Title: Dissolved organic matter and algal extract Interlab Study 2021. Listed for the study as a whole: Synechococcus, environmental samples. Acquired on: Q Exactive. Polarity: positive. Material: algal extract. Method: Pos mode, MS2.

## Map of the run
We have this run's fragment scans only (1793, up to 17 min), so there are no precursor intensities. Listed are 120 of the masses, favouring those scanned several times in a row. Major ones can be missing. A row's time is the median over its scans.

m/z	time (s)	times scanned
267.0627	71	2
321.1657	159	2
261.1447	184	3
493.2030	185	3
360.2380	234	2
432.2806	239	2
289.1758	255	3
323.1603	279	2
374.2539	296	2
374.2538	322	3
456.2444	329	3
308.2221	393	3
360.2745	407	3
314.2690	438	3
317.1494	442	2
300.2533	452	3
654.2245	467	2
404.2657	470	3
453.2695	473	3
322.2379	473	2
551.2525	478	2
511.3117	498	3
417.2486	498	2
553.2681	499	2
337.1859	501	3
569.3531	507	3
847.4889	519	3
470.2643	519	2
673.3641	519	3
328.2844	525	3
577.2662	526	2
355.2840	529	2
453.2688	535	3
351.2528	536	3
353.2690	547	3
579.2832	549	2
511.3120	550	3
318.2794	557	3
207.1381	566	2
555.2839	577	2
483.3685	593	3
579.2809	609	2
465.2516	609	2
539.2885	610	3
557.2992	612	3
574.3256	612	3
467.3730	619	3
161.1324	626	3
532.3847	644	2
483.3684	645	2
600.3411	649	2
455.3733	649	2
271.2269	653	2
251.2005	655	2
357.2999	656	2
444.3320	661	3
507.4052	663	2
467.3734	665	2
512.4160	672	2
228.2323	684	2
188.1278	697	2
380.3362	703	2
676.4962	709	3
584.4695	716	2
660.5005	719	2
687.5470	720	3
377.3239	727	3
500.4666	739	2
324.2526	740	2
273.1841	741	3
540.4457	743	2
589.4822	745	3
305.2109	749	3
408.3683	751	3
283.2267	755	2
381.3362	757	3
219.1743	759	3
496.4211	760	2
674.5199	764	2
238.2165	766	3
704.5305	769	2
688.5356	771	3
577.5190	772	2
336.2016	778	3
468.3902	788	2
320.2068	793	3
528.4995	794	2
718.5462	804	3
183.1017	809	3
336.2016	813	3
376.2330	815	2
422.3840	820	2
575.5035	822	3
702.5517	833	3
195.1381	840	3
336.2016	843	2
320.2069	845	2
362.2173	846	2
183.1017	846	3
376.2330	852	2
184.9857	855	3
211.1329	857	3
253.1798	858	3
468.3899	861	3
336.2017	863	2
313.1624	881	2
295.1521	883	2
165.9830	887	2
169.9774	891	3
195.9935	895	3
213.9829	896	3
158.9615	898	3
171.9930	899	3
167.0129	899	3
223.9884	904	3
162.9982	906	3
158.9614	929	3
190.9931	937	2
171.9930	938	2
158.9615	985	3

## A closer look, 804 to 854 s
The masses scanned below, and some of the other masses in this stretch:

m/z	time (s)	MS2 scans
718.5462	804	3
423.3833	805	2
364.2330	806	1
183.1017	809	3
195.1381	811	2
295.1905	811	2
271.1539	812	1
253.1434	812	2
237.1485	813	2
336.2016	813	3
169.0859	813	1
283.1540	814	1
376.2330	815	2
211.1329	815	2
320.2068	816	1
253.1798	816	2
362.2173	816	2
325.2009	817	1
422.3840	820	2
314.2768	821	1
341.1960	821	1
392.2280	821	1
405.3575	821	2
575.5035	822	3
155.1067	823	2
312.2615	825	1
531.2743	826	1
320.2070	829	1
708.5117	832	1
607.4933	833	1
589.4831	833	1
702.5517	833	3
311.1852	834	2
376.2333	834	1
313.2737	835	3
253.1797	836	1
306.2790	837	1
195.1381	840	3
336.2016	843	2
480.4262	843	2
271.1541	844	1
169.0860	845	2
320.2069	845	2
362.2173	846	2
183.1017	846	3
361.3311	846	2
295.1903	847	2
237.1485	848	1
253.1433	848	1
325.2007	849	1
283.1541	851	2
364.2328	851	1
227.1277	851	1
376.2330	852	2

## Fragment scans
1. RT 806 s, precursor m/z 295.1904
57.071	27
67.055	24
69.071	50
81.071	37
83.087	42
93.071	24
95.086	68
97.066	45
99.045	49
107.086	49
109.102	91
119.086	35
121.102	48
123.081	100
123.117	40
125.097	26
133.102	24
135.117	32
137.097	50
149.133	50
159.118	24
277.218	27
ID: Likely formula C17H26O4 ([M+H]+, ion C17H27O4+). Confidence 0.87.
Peaks:
- 159.118 = C12H15+
- 149.133 = C11H17+
- 119.086 = C9H11+
- 109.102 = C8H13+
- 107.086 = C8H11+
- 99.045 = C5H7O2+
- 97.066 = C6H9O+
- 95.086 = C7H11+
- 93.071 = C7H9+
- 83.087 = C6H11+
- 81.071 = C6H9+
- 69.071 = C5H9+
- 67.055 = C5H7+
- 57.071 = C4H9+

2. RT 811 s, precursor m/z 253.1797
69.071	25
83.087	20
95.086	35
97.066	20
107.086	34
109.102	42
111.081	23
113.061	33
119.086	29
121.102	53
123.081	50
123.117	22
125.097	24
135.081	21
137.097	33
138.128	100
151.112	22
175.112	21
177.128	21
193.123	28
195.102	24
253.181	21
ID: Ion formula C15H25O3+; adduct and structure open. Confidence 1.00.
Peaks:
- 253.181 = C15H25O3+ precursor
- 195.102 = C11H15O3+
- 193.123 = C12H17O2+
- 177.128 = C12H17O+
- 175.112 = C12H15O+
- 151.112 = C10H15O+
- 135.081 = C9H11O+
- 119.086 = C9H11+
- 113.061 = C6H9O2+
- 111.081 = C7H11O+
- 109.102 = C8H13+
- 107.086 = C8H11+
- 97.066 = C6H9O+
- 95.086 = C7H11+
- 83.087 = C6H11+
- 69.071 = C5H9+

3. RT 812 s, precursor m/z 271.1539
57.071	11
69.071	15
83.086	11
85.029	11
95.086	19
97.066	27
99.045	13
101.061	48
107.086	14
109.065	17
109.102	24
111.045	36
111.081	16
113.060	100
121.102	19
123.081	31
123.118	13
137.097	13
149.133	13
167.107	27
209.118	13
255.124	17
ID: Likely formula C14H22O5 ([M+H]+, ion C14H23O5+). Confidence 0.97.
Peaks:
- 255.124 = C13H19O5+
- 209.118 = C12H17O3+
- 167.107 = C10H15O2+
- 149.133 = C11H17+
- 113.060 = C6H9O2+
- 111.081 = C7H11O+
- 111.045 = C6H7O2+
- 109.102 = C8H13+
- 109.065 = C7H9O+
- 107.086 = C8H11+
- 101.061 = C5H9O2+
- 99.045 = C5H7O2+
- 97.066 = C6H9O+
- 95.086 = C7H11+
- 85.029 = C4H5O2+
- 83.086 = C6H11+
- 69.071 = C5H9+
- 57.071 = C4H9+

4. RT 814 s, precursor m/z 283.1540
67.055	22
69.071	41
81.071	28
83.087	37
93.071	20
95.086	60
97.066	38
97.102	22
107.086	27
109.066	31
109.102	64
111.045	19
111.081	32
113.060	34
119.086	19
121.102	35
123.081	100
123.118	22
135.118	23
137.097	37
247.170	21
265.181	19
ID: Likely formula C15H22O5 ([M+H]+, ion C15H23O5+). Confidence 0.79.
Peaks:
- 119.086 = C9H11+
- 113.060 = C6H9O2+
- 111.081 = C7H11O+
- 111.045 = C6H7O2+
- 109.102 = C8H13+
- 109.066 = C7H9O+
- 107.086 = C8H11+
- 97.102 = C7H13+
- 97.066 = C6H9O+
- 95.086 = C7H11+
- 93.071 = C7H9+
- 83.087 = C6H11+
- 81.071 = C6H9+
- 69.071 = C5H9+
- 67.055 = C5H7+

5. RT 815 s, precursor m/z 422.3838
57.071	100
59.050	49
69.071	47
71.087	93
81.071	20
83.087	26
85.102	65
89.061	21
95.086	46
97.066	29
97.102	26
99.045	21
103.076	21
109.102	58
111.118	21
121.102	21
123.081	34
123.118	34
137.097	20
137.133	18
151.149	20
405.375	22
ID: Best ion formula, uncertain: C23H52NO5+. Confidence 0.77.
Peaks:
- 151.149 = C11H19+
- 137.133 = C10H17+
- 111.118 = C8H15+
- 109.102 = C8H13+
- 103.076 = C5H11O2+
- 99.045 = C5H7O2+
- 97.102 = C7H13+
- 97.066 = C6H9O+
- 95.086 = C7H11+
- 85.102 = C6H13+
- 83.087 = C6H11+
- 81.071 = C6H9+
- 71.087 = C5H11+
- 69.071 = C5H9+
- 59.050 = C3H7O+
- 57.071 = C4H9+

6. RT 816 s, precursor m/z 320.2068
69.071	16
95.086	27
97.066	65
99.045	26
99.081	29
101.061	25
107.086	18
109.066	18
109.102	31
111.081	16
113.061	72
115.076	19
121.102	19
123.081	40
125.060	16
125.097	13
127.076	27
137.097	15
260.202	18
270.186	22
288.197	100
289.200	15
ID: Likely formula C15H26O6 ([M+NH4]+, ion C15H30NO6+). This scan alone may not settle the call. Confidence 0.85.
Peaks:
- 127.076 = C7H11O2+
- 125.060 = C7H9O2+
- 115.076 = C6H11O2+
- 113.061 = C6H9O2+
- 111.081 = C7H11O+
- 109.102 = C8H13+
- 109.066 = C7H9O+
- 107.086 = C8H11+
- 101.061 = C5H9O2+
- 99.081 = C6H11O+
- 99.045 = C5H7O2+
- 97.066 = C6H9O+
- 95.086 = C7H11+
- 69.071 = C5H9+
Ranked candidates for C15H26O6 [M+NH4]+:
- CC1(C)OCC(C2OC(C)(C)OC2C2COC(C)(C)O2)O1: 0.17
- not listed: 0.83

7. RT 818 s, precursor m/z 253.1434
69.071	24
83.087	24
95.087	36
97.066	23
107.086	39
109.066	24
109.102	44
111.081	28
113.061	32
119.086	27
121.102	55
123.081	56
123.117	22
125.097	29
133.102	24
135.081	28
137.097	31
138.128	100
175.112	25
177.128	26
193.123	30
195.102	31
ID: Likely formula C14H20O4 ([M+H]+, ion C14H21O4+). Confidence 0.75.
Peaks:
- 195.102 = C11H15O3+
- 193.123 = C12H17O2+
- 177.128 = C12H17O+
- 175.112 = C12H15O+
- 135.081 = C9H11O+
- 119.086 = C9H11+
- 113.061 = C6H9O2+
- 111.081 = C7H11O+
- 109.102 = C8H13+
- 109.066 = C7H9O+
- 107.086 = C8H11+
- 97.066 = C6H9O+
- 95.087 = C7H11+
- 83.087 = C6H11+
- 69.071 = C5H9+

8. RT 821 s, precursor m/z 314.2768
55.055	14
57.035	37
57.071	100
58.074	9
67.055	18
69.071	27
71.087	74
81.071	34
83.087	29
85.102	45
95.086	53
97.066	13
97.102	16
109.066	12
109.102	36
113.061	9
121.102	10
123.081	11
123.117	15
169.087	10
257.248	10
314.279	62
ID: Tentatively the lipid MG 16:0 (C19H38O4, [M+H-H2O]+). The selected precursor is its M+1 isotope peak. Confidence 0.68.

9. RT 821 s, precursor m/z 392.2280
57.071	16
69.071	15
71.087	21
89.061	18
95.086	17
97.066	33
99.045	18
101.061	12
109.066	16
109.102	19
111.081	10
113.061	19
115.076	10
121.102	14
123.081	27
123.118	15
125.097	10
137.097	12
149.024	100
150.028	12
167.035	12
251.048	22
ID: Likely formula C18H30O8 ([M+NH4]+, ion C18H34NO8+). Confidence 0.95.
Peaks:
- 167.035 = C8H7O4+
- 149.024 = C8H5O3+
- 115.076 = C6H11O2+
- 113.061 = C6H9O2+
- 111.081 = C7H11O+
- 109.102 = C8H13+
- 109.066 = C7H9O+
- 101.061 = C5H9O2+
- 99.045 = C5H7O2+
- 97.066 = C6H9O+
- 95.086 = C7H11+
- 89.061 = C4H9O2+
- 71.087 = C5H11+
- 69.071 = C5H9+
- 57.071 = C4H9+

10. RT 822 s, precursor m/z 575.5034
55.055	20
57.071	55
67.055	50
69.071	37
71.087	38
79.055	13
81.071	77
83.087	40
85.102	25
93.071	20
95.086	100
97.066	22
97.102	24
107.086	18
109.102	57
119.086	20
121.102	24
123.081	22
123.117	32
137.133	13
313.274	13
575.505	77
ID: Ion formula C37H67O4+; adduct and structure open. Confidence 1.00. Likely class: Glycerolipids.
Peaks:
- 575.505 = C37H67O4+ precursor
- 137.133 = C10H17+
- 119.086 = C9H11+
- 109.102 = C8H13+
- 107.086 = C8H11+
- 97.102 = C7H13+
- 97.066 = C6H9O+
- 95.086 = C7H11+
- 93.071 = C7H9+
- 85.102 = C6H13+
- 83.087 = C6H11+
- 81.071 = C6H9+
- 79.055 = C6H7+
- 71.087 = C5H11+
- 69.071 = C5H9+
- 67.055 = C5H7+
- 57.071 = C4H9+
- 55.055 = C4H7+

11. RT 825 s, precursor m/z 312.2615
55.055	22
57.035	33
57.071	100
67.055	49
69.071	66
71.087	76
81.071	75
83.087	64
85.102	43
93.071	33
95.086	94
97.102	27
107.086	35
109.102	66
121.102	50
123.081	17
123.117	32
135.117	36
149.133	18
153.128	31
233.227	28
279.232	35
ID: Ion formula C19H35O3+; adduct and structure open. The selected precursor is its M+1 isotope peak. Confidence 0.94.

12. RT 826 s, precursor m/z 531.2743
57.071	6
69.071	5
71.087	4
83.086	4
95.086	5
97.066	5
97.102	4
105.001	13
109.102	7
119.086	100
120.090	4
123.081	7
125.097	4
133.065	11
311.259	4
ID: Formula candidates: C33H39O6+ 0.68; C25H43N2O8S+ 0.11. Under C33H39O6+: fragments: 133.065 C9H9O+, 119.086 C9H11+, 109.102 C8H13+, 97.102 C7H13+, 97.066 C6H9O+, 95.086 C7H11+, 83.086 C6H11+, 71.087 C5H11+, 69.071 C5H9+, 57.071 C4H9+. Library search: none.

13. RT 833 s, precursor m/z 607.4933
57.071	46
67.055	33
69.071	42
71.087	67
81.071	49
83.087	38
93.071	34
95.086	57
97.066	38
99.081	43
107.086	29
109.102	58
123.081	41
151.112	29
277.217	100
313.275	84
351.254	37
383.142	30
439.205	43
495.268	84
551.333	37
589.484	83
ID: Best ion formula, uncertain: C37H67O6+.
Peaks:
- 351.254 = C21H35O4+
- 313.275 = C19H37O3+
- 277.217 = C18H29O2+
- 151.112 = C10H15O+
- 109.102 = C8H13+
- 107.086 = C8H11+
- 99.081 = C6H11O+
- 97.066 = C6H9O+
- 95.086 = C7H11+
- 93.071 = C7H9+
- 83.087 = C6H11+
- 81.071 = C6H9+
- 71.087 = C5H11+
- 69.071 = C5H9+
- 67.055 = C5H7+
- 57.071 = C4H9+

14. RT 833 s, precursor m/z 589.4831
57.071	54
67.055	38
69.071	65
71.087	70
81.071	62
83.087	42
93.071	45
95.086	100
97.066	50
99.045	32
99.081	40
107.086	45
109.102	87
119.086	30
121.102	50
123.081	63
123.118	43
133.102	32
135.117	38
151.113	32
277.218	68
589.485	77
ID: Best ion formula, uncertain: C37H65O5+. Confidence 0.57.
Peaks:
- 589.485 = C37H65O5+ precursor
- 277.218 = C18H29O2+
- 151.113 = C10H15O+
- 119.086 = C9H11+
- 109.102 = C8H13+
- 107.086 = C8H11+
- 99.081 = C6H11O+
- 99.045 = C5H7O2+
- 97.066 = C6H9O+
- 95.086 = C7H11+
- 93.071 = C7H9+
- 83.087 = C6H11+
- 81.071 = C6H9+
- 71.087 = C5H11+
- 69.071 = C5H9+
- 67.055 = C5H7+
- 57.071 = C4H9+

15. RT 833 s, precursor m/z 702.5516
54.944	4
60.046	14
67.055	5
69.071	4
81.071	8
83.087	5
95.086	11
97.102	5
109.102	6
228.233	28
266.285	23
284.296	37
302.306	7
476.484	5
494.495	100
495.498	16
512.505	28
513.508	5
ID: Likely formula C39H75NO9 ([M+H]+, ion C39H76NO9+). Confidence 0.85. Likely class: Sphingolipids.
Peaks:
- 512.505 = C32H66NO3+
- 494.495 = C32H64NO2+
- 476.484 = C32H62NO+
- 302.306 = C18H40NO2+
- 284.296 = C18H38NO+
- 266.285 = C18H36N+
- 228.233 = C14H30NO+
- 109.102 = C8H13+
- 97.102 = C7H13+
- 95.086 = C7H11+
- 83.087 = C6H11+
- 81.071 = C6H9+
- 69.071 = C5H9+
- 67.055 = C5H7+
- 60.046 = C2H6NO+

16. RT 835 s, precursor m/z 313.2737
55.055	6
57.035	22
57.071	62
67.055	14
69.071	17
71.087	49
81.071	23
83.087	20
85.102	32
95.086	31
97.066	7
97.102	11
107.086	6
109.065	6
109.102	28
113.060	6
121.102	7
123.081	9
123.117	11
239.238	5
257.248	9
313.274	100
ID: Ion formula C19H37O3+; adduct and structure open. Confidence 1.00. Likely class: Glycerolipids.
Peaks:
- 313.274 = C19H37O3+ precursor
- 257.248 = C16H33O2+
- 239.238 = C16H31O+
- 113.060 = C6H9O2+
- 109.102 = C8H13+
- 109.065 = C7H9O+
- 107.086 = C8H11+
- 97.102 = C7H13+
- 97.066 = C6H9O+
- 95.086 = C7H11+
- 85.102 = C6H13+
- 83.087 = C6H11+
- 81.071 = C6H9+
- 71.087 = C5H11+
- 69.071 = C5H9+
- 67.055 = C5H7+
- 57.071 = C4H9+
- 57.035 = C3H5O+
- 55.055 = C4H7+

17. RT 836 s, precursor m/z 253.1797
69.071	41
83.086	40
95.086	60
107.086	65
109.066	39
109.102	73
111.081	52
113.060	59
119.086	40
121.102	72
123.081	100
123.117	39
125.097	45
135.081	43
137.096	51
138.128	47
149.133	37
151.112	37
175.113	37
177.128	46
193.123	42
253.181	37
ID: Ion formula C15H25O3+; adduct and structure open. Confidence 1.00.
Peaks:
- 253.181 = C15H25O3+ precursor
- 193.123 = C12H17O2+
- 177.128 = C12H17O+
- 175.113 = C12H15O+
- 151.112 = C10H15O+
- 149.133 = C11H17+
- 135.081 = C9H11O+
- 119.086 = C9H11+
- 113.060 = C6H9O2+
- 111.081 = C7H11O+
- 109.102 = C8H13+
- 109.066 = C7H9O+
- 107.086 = C8H11+
- 95.086 = C7H11+
- 83.086 = C6H11+
- 69.071 = C5H9+

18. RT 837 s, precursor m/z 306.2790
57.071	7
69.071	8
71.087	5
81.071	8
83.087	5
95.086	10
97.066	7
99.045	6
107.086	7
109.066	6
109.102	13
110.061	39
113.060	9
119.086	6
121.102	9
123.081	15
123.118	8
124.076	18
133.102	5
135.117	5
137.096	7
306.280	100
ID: Likely 4-(tetradecylamino)phenol, CCCCCCCCCCCCCCNc1ccc(O)cc1 or a close isomer (C20H35NO, [M+H]+). Confidence 0.77.
Peaks:
- 306.280 = C20H36NO+ precursor
- 124.076 = C7H10NO+
- 119.086 = C9H11+
- 110.061 = C6H8NO+
- 109.102 = C8H13+
- 109.066 = C7H9O+
- 107.086 = C8H11+
- 97.066 = C6H9O+
- 95.086 = C7H11+
- 83.087 = C6H11+
- 81.071 = C6H9+
- 71.087 = C5H11+
- 69.071 = C5H9+
- 57.071 = C4H9+
Ranked candidates for C20H35NO [M+H]+:
- 4-(tetradecylamino)phenol, CCCCCCCCCCCCCCNc1ccc(O)cc1: 0.35
- 4-(12-methyltridecylamino)phenol, CC(C)CCCCCCCCCCCNc1ccc(O)cc1: 0.05
- CCCCCCCCCCCCCNc1ccc(OC)cc1: 0.03
- not listed: 0.57

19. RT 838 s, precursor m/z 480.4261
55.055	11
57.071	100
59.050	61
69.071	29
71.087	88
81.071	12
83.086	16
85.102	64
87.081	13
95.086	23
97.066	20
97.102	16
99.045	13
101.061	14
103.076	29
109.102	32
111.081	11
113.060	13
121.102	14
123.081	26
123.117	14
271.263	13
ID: Best ion formula, uncertain: C26H58NO6+. Confidence 0.62.
Peaks:
- 113.060 = C6H9O2+
- 111.081 = C7H11O+
- 109.102 = C8H13+
- 103.076 = C5H11O2+
- 101.061 = C5H9O2+
- 99.045 = C5H7O2+
- 97.102 = C7H13+
- 97.066 = C6H9O+
- 95.086 = C7H11+
- 87.081 = C5H11O+
- 85.102 = C6H13+
- 83.086 = C6H11+
- 81.071 = C6H9+
- 71.087 = C5H11+
- 69.071 = C5H9+
- 59.050 = C3H7O+
- 57.071 = C4H9+
- 55.055 = C4H7+

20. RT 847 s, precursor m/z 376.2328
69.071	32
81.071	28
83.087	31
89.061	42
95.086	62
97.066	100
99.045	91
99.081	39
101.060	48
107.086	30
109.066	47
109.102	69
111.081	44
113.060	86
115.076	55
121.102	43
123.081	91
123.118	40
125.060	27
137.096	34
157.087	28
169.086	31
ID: Likely formula C18H30O7 ([M+NH4]+, ion C18H34NO7+). Confidence 0.92.
Peaks:
- 169.086 = C9H13O3+
- 157.087 = C8H13O3+
- 125.060 = C7H9O2+
- 115.076 = C6H11O2+
- 113.060 = C6H9O2+
- 111.081 = C7H11O+
- 109.102 = C8H13+
- 109.066 = C7H9O+
- 107.086 = C8H11+
- 101.060 = C5H9O2+
- 99.081 = C6H11O+
- 99.045 = C5H7O2+
- 97.066 = C6H9O+
- 95.086 = C7H11+
- 89.061 = C4H9O2+
- 83.087 = C6H11+
- 81.071 = C6H9+
- 69.071 = C5H9+

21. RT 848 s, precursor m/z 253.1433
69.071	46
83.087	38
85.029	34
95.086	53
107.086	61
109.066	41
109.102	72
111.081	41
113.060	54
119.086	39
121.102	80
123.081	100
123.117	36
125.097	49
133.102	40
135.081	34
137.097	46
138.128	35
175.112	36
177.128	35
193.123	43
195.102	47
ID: Ion formula C14H21O4+; adduct and structure open. Confidence 0.99.
Peaks:
- 195.102 = C11H15O3+
- 193.123 = C12H17O2+
- 177.128 = C12H17O+
- 175.112 = C12H15O+
- 135.081 = C9H11O+
- 119.086 = C9H11+
- 113.060 = C6H9O2+
- 111.081 = C7H11O+
- 109.102 = C8H13+
- 109.066 = C7H9O+
- 107.086 = C8H11+
- 95.086 = C7H11+
- 85.029 = C4H5O2+
- 83.087 = C6H11+
- 69.071 = C5H9+

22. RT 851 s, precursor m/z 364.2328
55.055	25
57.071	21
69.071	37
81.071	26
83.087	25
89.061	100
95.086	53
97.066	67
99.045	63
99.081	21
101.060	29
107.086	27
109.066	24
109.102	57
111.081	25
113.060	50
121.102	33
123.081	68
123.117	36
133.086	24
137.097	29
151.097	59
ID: Likely formula C17H30O7 ([M+NH4]+, ion C17H34NO7+). Confidence 0.93.
Peaks:
- 151.097 = C6H15O4+
- 113.060 = C6H9O2+
- 111.081 = C7H11O+
- 109.102 = C8H13+
- 109.066 = C7H9O+
- 107.086 = C8H11+
- 101.060 = C5H9O2+
- 99.081 = C6H11O+
- 99.045 = C5H7O2+
- 97.066 = C6H9O+
- 95.086 = C7H11+
- 89.061 = C4H9O2+
- 83.087 = C6H11+
- 81.071 = C6H9+
- 69.071 = C5H9+
- 57.071 = C4H9+
- 55.055 = C4H7+

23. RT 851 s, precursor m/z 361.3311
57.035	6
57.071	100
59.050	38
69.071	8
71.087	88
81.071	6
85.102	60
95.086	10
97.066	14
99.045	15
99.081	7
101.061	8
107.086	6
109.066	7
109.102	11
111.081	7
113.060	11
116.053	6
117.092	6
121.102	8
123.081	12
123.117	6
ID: Likely formula C21H44O4 ([M+H]+, ion C21H45O4+). Confidence 0.97.
Peaks:
- 117.092 = C6H13O2+
- 113.060 = C6H9O2+
- 111.081 = C7H11O+
- 109.102 = C8H13+
- 109.066 = C7H9O+
- 107.086 = C8H11+
- 101.061 = C5H9O2+
- 99.081 = C6H11O+
- 99.045 = C5H7O2+
- 97.066 = C6H9O+
- 95.086 = C7H11+
- 85.102 = C6H13+
- 81.071 = C6H9+
- 71.087 = C5H11+
- 69.071 = C5H9+
- 59.050 = C3H7O+
- 57.071 = C4H9+
- 57.035 = C3H5O+

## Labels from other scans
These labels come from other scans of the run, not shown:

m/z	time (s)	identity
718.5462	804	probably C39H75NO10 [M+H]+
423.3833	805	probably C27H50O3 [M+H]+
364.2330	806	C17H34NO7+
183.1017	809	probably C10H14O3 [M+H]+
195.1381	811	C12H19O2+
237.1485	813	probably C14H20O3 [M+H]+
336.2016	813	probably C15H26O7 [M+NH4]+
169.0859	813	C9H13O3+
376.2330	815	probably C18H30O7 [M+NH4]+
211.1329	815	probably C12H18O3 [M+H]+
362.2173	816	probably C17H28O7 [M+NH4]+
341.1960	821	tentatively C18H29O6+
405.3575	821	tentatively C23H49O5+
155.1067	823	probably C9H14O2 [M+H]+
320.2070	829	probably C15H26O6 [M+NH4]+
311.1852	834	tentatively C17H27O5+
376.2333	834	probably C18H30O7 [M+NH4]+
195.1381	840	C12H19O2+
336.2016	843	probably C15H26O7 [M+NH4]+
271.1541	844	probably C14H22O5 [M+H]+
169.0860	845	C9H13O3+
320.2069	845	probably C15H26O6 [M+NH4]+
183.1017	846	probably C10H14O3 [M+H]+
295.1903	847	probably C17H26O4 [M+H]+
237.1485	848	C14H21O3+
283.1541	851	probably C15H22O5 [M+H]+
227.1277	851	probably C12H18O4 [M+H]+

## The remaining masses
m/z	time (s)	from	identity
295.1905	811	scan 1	probably C17H26O4 [M+H]+
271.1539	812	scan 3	probably C14H22O5 [M+H]+
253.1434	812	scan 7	probably C14H20O4 [M+H]+
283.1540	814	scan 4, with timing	probably [M+H-2H2O]+ of the molecule that gives 336.2016 (C15H26O7)
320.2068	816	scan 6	probably C15H26O6 [M+NH4]+
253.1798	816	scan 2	C15H25O3+
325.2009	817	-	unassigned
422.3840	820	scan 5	tentatively C23H52NO5+
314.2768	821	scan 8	perhaps an isotope peak of C19H37O3+
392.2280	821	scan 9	probably C18H30O8 [M+NH4]+
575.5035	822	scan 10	C37H67O4+
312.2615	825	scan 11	perhaps an isotope peak of C19H35O3+
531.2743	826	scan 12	unassigned
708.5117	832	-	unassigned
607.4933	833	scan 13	tentatively C37H67O6+
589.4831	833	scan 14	tentatively C37H65O5+
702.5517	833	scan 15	probably C39H75NO9 [M+H]+
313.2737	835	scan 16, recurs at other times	C19H37O3+ (perhaps background, or a peak's tail)
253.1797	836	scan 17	C15H25O3+
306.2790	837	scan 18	likely 4-(tetradecylamino)phenol or an isomer, C20H35NO [M+H]+
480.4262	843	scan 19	tentatively C26H58NO6+
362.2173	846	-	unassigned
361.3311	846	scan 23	probably C21H44O4 [M+H]+
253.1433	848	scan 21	C14H21O4+
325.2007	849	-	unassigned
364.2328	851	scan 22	probably C17H30O7 [M+NH4]+
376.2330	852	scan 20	probably C18H30O7 [M+NH4]+

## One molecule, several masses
- At 813 s, 2 masses probably come from one molecule, C15H26O7: 336.2016 [M+NH4]+ and 283.1540 [M+H-2H2O]+.